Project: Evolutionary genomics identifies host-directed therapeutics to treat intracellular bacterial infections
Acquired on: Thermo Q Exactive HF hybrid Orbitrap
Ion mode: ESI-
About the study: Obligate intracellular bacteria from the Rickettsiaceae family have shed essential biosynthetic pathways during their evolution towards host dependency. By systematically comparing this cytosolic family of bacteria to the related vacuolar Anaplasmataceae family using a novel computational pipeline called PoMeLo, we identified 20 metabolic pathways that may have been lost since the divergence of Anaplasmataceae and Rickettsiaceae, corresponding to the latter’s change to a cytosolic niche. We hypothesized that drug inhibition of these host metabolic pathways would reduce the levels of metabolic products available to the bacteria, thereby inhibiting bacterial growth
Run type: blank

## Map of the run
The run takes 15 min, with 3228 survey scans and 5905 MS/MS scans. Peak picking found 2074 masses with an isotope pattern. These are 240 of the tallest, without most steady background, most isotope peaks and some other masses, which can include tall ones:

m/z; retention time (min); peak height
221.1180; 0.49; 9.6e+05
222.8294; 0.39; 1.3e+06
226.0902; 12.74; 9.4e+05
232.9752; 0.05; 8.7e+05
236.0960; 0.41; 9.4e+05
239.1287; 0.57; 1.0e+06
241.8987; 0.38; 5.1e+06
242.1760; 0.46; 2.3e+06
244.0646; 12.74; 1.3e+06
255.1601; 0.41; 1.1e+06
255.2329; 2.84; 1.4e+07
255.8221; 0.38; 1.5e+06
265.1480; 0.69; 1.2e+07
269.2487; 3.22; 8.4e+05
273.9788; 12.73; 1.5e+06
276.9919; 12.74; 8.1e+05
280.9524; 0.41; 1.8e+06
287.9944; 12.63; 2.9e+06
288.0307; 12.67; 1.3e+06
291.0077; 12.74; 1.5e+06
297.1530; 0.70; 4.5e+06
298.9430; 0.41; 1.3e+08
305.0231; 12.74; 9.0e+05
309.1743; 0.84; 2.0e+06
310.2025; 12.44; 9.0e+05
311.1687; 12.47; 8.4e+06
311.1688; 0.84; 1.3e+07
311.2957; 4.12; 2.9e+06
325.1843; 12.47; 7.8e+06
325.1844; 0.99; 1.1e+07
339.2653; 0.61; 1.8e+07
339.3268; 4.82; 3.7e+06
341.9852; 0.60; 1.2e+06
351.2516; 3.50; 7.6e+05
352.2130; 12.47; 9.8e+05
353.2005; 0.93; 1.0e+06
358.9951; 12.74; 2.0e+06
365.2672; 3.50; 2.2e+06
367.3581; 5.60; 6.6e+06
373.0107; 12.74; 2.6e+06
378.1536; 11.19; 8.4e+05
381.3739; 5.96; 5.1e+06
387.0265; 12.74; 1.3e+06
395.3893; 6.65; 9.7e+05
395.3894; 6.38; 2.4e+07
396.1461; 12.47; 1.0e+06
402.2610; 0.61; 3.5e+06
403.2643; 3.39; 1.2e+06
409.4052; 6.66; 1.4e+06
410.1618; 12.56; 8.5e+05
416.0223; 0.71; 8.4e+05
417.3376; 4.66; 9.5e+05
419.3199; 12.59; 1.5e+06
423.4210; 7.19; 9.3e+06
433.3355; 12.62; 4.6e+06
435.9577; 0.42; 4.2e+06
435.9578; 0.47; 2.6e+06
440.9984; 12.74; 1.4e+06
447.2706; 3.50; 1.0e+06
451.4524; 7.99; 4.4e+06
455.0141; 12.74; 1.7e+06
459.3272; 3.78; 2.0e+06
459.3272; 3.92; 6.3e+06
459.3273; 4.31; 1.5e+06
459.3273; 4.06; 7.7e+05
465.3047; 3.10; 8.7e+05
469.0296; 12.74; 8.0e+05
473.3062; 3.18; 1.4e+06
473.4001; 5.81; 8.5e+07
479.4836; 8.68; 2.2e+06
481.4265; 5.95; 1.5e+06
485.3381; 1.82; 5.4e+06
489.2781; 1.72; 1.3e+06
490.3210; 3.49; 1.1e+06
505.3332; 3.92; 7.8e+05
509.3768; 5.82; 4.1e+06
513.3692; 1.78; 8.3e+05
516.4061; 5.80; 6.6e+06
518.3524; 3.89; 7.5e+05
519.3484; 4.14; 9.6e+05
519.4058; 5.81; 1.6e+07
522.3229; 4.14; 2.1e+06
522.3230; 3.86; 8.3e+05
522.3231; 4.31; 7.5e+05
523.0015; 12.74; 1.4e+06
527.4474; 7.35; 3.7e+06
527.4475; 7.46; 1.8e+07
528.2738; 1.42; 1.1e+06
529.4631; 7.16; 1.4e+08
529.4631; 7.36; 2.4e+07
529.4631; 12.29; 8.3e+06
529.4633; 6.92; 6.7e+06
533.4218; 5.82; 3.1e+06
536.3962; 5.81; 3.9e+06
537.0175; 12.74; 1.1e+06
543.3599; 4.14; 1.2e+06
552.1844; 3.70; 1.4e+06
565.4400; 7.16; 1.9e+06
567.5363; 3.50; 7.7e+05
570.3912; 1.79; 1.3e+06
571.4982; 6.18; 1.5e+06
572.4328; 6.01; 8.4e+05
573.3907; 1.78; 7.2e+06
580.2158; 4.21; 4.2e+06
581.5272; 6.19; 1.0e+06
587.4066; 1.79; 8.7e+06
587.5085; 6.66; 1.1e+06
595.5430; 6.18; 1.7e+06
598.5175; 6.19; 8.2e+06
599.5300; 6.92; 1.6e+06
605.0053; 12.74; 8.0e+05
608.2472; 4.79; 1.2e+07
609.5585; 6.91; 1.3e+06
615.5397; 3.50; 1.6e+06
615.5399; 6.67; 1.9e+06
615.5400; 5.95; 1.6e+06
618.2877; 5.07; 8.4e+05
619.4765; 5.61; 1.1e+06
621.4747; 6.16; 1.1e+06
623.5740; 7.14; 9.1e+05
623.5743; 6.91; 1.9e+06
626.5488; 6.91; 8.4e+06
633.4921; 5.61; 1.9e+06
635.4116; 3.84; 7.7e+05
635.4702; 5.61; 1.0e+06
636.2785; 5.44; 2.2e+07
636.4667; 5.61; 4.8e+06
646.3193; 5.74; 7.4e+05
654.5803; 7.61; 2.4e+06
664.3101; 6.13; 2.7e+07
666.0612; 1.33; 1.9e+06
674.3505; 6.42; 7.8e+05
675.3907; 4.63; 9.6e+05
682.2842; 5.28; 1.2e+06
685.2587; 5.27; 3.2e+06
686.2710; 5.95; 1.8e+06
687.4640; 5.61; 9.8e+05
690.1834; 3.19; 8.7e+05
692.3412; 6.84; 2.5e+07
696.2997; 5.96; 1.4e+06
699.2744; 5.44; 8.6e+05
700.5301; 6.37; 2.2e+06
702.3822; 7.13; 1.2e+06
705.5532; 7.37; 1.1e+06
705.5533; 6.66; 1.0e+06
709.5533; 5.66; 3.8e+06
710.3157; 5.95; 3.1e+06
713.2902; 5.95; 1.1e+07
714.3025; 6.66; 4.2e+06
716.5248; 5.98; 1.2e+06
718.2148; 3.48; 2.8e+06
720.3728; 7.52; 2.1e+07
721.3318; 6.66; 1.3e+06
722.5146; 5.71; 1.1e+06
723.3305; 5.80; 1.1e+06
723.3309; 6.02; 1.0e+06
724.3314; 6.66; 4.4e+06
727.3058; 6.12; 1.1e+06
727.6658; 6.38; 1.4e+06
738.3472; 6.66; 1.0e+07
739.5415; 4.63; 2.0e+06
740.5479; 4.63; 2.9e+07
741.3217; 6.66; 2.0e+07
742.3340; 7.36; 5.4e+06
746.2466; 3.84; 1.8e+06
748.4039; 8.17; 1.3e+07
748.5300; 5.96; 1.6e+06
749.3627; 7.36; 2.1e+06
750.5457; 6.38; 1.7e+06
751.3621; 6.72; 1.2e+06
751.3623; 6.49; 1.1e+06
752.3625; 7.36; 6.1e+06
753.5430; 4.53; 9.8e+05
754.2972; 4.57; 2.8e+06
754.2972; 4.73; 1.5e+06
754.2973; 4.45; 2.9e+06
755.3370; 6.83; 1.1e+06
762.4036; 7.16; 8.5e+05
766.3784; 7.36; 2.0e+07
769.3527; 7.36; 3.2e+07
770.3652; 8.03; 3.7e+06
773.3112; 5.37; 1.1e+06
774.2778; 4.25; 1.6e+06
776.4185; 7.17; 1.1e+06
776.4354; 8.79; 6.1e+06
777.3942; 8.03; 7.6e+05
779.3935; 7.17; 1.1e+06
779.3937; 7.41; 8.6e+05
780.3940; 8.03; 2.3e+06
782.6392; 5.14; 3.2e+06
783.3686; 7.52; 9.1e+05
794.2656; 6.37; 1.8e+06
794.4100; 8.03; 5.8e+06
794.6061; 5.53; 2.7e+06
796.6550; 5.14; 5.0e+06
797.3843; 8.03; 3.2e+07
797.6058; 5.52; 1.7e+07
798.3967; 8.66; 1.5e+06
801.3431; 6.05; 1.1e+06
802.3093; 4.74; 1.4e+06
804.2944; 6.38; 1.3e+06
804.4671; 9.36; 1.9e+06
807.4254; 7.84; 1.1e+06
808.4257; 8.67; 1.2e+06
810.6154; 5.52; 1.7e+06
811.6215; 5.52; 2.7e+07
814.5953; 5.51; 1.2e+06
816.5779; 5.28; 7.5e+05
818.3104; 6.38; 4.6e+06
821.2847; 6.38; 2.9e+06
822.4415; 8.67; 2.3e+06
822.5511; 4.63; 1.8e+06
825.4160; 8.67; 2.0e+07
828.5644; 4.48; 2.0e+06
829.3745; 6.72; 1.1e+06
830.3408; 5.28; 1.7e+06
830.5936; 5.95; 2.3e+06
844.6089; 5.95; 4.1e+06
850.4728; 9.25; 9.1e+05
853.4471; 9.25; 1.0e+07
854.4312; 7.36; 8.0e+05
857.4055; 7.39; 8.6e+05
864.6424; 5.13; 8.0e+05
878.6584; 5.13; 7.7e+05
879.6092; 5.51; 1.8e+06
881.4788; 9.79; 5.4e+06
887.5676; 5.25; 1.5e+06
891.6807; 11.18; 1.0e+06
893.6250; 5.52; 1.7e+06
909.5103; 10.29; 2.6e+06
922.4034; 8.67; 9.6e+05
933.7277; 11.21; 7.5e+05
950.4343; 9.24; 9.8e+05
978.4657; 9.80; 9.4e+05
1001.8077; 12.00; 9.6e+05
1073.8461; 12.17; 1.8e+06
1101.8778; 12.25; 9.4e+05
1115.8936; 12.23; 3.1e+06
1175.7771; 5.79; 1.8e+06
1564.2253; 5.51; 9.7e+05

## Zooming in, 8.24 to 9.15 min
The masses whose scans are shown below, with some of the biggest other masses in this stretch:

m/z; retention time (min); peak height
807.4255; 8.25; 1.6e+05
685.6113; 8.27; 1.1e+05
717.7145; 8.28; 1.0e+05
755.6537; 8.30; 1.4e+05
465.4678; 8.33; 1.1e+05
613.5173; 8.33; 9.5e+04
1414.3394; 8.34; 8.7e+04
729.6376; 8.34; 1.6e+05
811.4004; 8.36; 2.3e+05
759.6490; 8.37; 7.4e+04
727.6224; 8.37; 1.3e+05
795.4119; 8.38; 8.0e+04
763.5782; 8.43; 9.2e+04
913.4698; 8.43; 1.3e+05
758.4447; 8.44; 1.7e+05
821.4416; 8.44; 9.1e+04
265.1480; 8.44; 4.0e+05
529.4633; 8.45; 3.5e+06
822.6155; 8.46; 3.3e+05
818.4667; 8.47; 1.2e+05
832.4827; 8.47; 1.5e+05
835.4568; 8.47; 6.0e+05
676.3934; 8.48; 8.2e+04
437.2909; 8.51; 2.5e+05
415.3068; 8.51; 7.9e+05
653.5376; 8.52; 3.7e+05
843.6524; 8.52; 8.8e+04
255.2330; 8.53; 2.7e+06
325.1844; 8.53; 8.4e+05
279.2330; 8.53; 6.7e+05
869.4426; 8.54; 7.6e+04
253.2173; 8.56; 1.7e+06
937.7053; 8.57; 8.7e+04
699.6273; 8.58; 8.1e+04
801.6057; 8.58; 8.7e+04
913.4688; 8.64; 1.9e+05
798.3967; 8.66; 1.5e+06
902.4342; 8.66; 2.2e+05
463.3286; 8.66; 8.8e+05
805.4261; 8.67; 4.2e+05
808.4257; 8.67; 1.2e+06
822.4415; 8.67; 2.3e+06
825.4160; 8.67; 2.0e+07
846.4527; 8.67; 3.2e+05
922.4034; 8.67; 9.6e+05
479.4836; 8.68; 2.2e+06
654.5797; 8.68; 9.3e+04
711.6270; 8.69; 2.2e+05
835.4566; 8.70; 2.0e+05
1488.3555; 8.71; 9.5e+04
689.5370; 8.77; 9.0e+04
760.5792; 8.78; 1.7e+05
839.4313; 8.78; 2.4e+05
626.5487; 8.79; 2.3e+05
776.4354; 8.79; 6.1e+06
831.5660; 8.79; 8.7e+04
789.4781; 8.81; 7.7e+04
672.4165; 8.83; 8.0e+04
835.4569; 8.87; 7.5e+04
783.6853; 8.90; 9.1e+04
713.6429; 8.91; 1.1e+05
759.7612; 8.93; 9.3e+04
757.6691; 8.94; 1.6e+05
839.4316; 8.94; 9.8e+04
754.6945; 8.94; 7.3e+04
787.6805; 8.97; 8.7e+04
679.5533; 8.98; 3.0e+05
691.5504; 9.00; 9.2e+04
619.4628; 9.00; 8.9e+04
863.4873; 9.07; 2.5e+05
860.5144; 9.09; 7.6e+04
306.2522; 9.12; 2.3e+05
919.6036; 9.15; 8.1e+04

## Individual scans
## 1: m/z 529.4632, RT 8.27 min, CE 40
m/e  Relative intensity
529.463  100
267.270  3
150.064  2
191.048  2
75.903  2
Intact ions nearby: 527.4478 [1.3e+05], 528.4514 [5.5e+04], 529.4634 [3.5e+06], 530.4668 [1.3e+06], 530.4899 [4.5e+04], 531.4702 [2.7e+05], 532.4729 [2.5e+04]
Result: Best ion formula, uncertain: C35H61O3-.

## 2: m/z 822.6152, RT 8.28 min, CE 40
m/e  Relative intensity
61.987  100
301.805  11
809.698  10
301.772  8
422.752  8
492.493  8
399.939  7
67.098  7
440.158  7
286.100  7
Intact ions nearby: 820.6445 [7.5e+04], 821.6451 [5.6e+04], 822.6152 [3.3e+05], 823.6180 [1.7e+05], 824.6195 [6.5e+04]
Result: Best ion formula, uncertain: C45H90ClNO7P-. Another ion of the same compound would help confirm this.

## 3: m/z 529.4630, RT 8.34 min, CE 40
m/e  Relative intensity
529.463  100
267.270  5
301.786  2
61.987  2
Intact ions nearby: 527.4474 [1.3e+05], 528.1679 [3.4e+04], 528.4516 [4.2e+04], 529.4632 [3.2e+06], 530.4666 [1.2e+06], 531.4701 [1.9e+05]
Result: Best ion formula, uncertain: C35H61O3-. Confidence 0.89.
Fragment ions:
- m/z 529.463 precursor
- m/z 267.270 C18H35O-

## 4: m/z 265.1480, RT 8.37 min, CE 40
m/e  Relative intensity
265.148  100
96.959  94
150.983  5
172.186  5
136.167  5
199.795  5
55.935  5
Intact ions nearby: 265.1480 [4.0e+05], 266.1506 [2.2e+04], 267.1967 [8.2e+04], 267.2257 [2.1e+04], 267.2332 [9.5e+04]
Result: Best ion formula, uncertain: C12H25O4S-.

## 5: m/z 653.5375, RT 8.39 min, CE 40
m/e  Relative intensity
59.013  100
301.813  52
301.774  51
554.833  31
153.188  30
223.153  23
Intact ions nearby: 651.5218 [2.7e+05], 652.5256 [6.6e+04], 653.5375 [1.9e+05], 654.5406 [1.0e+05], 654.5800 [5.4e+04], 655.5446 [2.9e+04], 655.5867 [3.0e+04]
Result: Reads as inorganic or metal-containing ion. This scan alone may not settle the call. Confidence 0.78.

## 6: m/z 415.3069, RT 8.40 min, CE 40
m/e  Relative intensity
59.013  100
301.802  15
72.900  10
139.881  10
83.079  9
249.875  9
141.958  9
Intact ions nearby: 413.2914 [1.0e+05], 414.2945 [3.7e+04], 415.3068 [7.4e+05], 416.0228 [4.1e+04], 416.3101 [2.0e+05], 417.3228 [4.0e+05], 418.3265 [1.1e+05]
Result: Best ion formula, uncertain: C23H43O6-. This scan alone may not settle the call.

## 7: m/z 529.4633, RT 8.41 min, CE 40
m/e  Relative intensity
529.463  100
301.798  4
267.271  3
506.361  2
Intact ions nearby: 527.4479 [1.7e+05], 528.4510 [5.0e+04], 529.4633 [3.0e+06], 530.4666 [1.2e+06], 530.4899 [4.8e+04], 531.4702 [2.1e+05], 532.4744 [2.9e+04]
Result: Best ion formula, uncertain: C35H61O3-. This scan alone may not settle the call.

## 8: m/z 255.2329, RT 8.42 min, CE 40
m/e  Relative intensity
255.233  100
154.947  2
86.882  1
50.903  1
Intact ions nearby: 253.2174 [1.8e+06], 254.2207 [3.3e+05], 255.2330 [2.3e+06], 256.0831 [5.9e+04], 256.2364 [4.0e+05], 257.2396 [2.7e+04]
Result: Best ion formula, uncertain: C16H31O2-.

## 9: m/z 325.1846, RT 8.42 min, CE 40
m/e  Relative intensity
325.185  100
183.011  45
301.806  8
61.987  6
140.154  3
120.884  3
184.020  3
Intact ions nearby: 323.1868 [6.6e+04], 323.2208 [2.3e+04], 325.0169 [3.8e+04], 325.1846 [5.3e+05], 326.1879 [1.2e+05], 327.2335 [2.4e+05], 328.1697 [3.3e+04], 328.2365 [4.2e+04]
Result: Ion formula C18H29O3S-; adduct and structure open. Confidence 0.98. Class: Benzene and substituted derivatives. This scan alone may not settle the call.
Fragment ions:
- m/z 325.185 precursor
- m/z 183.011 C8H7O3S-

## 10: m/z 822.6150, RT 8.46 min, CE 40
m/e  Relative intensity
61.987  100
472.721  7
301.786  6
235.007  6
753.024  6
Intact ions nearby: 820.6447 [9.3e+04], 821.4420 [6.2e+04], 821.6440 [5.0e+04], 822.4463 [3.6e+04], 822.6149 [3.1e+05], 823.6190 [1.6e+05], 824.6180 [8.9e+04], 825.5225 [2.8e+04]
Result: Best ion formula, uncertain: C45H90ClNO7P-. Another ion of the same compound would help confirm this.

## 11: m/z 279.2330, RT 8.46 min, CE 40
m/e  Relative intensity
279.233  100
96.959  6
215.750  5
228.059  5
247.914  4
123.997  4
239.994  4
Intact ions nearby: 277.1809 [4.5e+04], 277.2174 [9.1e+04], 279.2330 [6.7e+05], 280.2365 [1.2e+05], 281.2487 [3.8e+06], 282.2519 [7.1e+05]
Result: Best ion formula, uncertain: C18H31O2-.

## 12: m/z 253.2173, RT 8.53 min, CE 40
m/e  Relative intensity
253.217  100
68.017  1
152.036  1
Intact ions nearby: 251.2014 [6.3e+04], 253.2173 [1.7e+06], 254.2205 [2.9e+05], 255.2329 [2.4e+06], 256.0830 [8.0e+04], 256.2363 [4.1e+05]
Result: Ion formula C16H29O2-; adduct and structure open. This scan alone may not settle the call.

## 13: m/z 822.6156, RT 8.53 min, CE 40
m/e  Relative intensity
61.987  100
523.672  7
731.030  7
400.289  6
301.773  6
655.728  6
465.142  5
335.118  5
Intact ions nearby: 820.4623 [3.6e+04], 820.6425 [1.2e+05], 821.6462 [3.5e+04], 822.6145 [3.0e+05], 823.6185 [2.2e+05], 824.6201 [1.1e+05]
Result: Best ion formula, uncertain: C45H90ClNO7P-. Another ion of the same compound would help confirm this.

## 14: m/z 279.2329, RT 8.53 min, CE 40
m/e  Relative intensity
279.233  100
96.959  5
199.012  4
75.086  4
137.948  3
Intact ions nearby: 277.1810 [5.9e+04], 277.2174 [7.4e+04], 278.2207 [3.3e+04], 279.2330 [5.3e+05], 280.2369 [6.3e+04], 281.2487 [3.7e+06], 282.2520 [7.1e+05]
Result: Best ion formula, uncertain: C18H31O2-. This scan alone may not settle the call.

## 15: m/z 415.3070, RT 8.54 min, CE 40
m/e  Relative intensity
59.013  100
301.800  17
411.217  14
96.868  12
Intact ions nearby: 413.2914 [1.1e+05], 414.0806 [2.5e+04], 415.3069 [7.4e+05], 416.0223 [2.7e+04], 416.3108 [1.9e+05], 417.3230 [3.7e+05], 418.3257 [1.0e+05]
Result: Best ion formula, uncertain: C23H43O6-. This scan alone may not settle the call.

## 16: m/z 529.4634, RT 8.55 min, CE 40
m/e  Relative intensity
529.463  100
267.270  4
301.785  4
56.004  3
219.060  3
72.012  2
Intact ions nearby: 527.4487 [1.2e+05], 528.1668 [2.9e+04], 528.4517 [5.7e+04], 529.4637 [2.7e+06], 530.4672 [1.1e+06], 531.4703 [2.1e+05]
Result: Best ion formula, uncertain: C35H61O3-. This scan alone may not settle the call.

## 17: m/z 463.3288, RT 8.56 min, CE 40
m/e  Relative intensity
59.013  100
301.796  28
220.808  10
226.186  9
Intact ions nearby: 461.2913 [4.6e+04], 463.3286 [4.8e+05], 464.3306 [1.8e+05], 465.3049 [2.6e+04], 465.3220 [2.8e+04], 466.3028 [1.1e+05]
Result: Best ion formula, uncertain: C24H47O8-. This scan alone may not settle the call.

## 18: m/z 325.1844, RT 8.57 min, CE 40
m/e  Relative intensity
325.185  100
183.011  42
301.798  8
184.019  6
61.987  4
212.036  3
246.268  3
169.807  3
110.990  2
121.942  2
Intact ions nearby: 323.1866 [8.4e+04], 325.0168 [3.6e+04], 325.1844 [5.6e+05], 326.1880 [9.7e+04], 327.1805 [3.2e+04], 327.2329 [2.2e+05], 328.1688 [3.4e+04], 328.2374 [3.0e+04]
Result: [M-H]- of C18H30O3S; a weak lead is Dodecylbenzenesulfonic acid, CCCCCCCCCCCCc1ccc(S(=O)(=O)O)cc1 or something close to it. Confidence 0.52. Class: Benzene and substituted derivatives. This scan alone may not settle the call.
Fragment ions:
- m/z 325.185 precursor
- m/z 183.011 C8H7O3S-
- m/z 110.990 C5H3OS-

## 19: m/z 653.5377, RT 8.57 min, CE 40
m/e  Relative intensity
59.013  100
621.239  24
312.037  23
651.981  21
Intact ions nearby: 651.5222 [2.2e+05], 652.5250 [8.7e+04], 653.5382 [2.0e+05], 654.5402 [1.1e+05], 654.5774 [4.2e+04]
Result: Reads as inorganic or metal-containing ion. This scan alone may not settle the call. Confidence 0.78.

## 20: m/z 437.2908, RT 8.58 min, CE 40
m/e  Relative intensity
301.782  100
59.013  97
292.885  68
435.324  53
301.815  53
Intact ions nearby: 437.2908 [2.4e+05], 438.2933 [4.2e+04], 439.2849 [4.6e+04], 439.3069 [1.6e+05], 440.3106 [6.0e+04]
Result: Best ion formula, uncertain: C25H41O6-. This scan alone may not settle the call. Much of the strong signal is not assigned to this ion.

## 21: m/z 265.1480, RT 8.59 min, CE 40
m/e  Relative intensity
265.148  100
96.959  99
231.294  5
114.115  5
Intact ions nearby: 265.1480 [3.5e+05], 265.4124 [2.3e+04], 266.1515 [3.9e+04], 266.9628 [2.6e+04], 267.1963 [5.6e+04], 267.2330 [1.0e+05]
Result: Best ion formula, uncertain: C12H25O4S-. This scan alone may not settle the call.

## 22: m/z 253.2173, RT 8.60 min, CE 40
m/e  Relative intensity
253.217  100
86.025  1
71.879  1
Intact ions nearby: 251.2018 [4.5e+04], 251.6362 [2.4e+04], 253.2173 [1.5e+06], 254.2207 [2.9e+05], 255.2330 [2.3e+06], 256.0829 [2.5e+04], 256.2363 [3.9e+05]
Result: Best ion formula, uncertain: C16H29O2-. This scan alone may not settle the call.

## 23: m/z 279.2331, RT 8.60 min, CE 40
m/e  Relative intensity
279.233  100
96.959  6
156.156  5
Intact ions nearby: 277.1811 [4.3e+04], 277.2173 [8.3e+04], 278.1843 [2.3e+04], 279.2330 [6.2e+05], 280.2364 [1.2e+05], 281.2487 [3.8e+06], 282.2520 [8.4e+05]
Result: Best ion formula, uncertain: C18H31O2-. This scan alone may not settle the call.

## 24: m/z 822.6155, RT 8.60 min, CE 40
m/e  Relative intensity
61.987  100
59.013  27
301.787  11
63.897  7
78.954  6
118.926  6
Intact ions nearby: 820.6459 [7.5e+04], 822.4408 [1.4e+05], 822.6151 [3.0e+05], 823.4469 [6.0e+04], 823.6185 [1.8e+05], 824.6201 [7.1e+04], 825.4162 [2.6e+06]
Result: Best ion formula, uncertain: C45H90ClNO7P-. Another ion of the same compound would help confirm this.

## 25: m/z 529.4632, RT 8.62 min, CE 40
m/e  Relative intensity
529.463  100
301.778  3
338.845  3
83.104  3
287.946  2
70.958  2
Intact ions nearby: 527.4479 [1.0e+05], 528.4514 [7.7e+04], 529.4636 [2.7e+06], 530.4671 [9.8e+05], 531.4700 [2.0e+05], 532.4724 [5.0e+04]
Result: Best ion formula, uncertain: C35H61O3-. This scan alone may not settle the call.

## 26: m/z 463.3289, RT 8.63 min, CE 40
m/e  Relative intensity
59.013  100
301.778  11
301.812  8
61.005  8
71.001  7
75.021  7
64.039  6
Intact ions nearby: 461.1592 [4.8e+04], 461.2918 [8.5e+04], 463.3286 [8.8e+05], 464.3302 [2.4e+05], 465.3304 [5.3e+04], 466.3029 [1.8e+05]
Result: Best ion formula, uncertain: C24H47O8-. This scan alone may not settle the call.

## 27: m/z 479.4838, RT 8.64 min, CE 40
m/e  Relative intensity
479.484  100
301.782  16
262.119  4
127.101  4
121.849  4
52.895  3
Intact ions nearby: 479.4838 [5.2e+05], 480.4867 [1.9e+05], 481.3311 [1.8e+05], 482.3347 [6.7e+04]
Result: Best ion formula, uncertain: C32H63O2-.

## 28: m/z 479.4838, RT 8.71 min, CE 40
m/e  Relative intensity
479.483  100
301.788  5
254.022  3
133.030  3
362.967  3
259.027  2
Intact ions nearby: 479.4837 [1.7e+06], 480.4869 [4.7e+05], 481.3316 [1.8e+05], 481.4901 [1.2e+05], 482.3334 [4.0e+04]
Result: Best ion formula, uncertain: C32H63O2-.

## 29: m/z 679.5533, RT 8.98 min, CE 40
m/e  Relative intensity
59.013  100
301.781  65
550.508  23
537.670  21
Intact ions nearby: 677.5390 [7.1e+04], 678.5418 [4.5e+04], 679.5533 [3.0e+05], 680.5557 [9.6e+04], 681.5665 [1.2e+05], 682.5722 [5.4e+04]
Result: Reads as inorganic or metal-containing ion. Confidence 0.65.

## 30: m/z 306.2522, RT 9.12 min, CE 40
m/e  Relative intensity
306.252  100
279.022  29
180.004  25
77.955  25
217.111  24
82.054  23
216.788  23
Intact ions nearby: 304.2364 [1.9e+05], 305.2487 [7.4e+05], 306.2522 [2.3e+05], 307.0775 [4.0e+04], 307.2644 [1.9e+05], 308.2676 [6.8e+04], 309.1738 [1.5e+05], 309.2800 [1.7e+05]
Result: Best ion formula, uncertain: C20H33O2-. The selected precursor is its M+1 isotope peak.

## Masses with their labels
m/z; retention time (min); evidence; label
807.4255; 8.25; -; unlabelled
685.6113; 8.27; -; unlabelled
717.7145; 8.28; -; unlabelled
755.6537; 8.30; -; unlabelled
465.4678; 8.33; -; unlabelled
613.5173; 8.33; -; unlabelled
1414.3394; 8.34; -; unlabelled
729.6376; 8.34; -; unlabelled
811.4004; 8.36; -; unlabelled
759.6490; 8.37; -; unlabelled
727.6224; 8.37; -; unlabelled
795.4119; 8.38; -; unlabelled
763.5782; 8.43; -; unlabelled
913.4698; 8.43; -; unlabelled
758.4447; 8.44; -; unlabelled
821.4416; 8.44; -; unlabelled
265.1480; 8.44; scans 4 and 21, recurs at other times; tentatively C12H25O4S- (perhaps background, or a peak's tail)
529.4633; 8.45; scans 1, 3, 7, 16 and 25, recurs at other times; tentatively C35H61O3- (perhaps background, or a peak's tail)
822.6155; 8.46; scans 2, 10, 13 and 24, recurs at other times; tentatively C45H90ClNO7P- (perhaps background, or a peak's tail)
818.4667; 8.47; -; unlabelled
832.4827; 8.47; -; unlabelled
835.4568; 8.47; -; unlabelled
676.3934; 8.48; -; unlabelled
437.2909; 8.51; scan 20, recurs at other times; tentatively C25H41O6- (the spectrum may be mixed) (perhaps background, or a peak's tail)
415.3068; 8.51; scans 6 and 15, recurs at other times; tentatively C23H43O6- (perhaps background, or a peak's tail)
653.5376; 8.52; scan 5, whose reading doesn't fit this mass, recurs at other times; unlabelled (perhaps background, or a peak's tail)
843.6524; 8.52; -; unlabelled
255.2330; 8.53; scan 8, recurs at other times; tentatively C16H31O2- (perhaps background, or a peak's tail)
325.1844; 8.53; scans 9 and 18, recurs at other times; tentatively Dodecylbenzenesulfonic acid or an isomer, C18H30O3S [M-H]-, usually a lab contaminant (perhaps background, or a peak's tail)
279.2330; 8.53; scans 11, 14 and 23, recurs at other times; tentatively C18H31O2- (perhaps background, or a peak's tail)
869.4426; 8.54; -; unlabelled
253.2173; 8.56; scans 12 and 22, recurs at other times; probably C16H29O2- (perhaps background, or a peak's tail)
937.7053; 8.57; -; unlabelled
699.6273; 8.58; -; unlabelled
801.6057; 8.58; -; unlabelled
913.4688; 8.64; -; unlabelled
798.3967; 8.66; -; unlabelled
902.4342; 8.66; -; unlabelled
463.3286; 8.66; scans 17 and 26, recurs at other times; tentatively C24H47O8- (perhaps background, or a peak's tail)
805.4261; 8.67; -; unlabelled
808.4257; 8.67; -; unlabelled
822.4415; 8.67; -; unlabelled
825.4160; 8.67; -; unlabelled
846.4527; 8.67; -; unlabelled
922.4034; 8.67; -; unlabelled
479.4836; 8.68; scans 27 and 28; tentatively C32H63O2-
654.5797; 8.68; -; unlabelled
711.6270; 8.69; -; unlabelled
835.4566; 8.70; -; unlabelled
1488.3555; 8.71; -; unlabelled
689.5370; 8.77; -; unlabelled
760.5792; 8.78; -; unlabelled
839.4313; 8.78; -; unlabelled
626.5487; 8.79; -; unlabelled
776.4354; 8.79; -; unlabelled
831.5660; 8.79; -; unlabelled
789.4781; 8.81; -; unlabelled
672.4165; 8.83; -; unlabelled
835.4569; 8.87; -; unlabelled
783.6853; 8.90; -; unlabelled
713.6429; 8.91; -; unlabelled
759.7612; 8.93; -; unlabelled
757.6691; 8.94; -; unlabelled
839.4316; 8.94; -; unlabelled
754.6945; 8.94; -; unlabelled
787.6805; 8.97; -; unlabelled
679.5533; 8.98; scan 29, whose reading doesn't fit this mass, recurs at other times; unlabelled (perhaps background, or a peak's tail)
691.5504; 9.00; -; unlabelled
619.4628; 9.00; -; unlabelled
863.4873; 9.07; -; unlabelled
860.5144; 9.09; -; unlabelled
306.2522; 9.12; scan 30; perhaps an isotope peak of C20H33O2-
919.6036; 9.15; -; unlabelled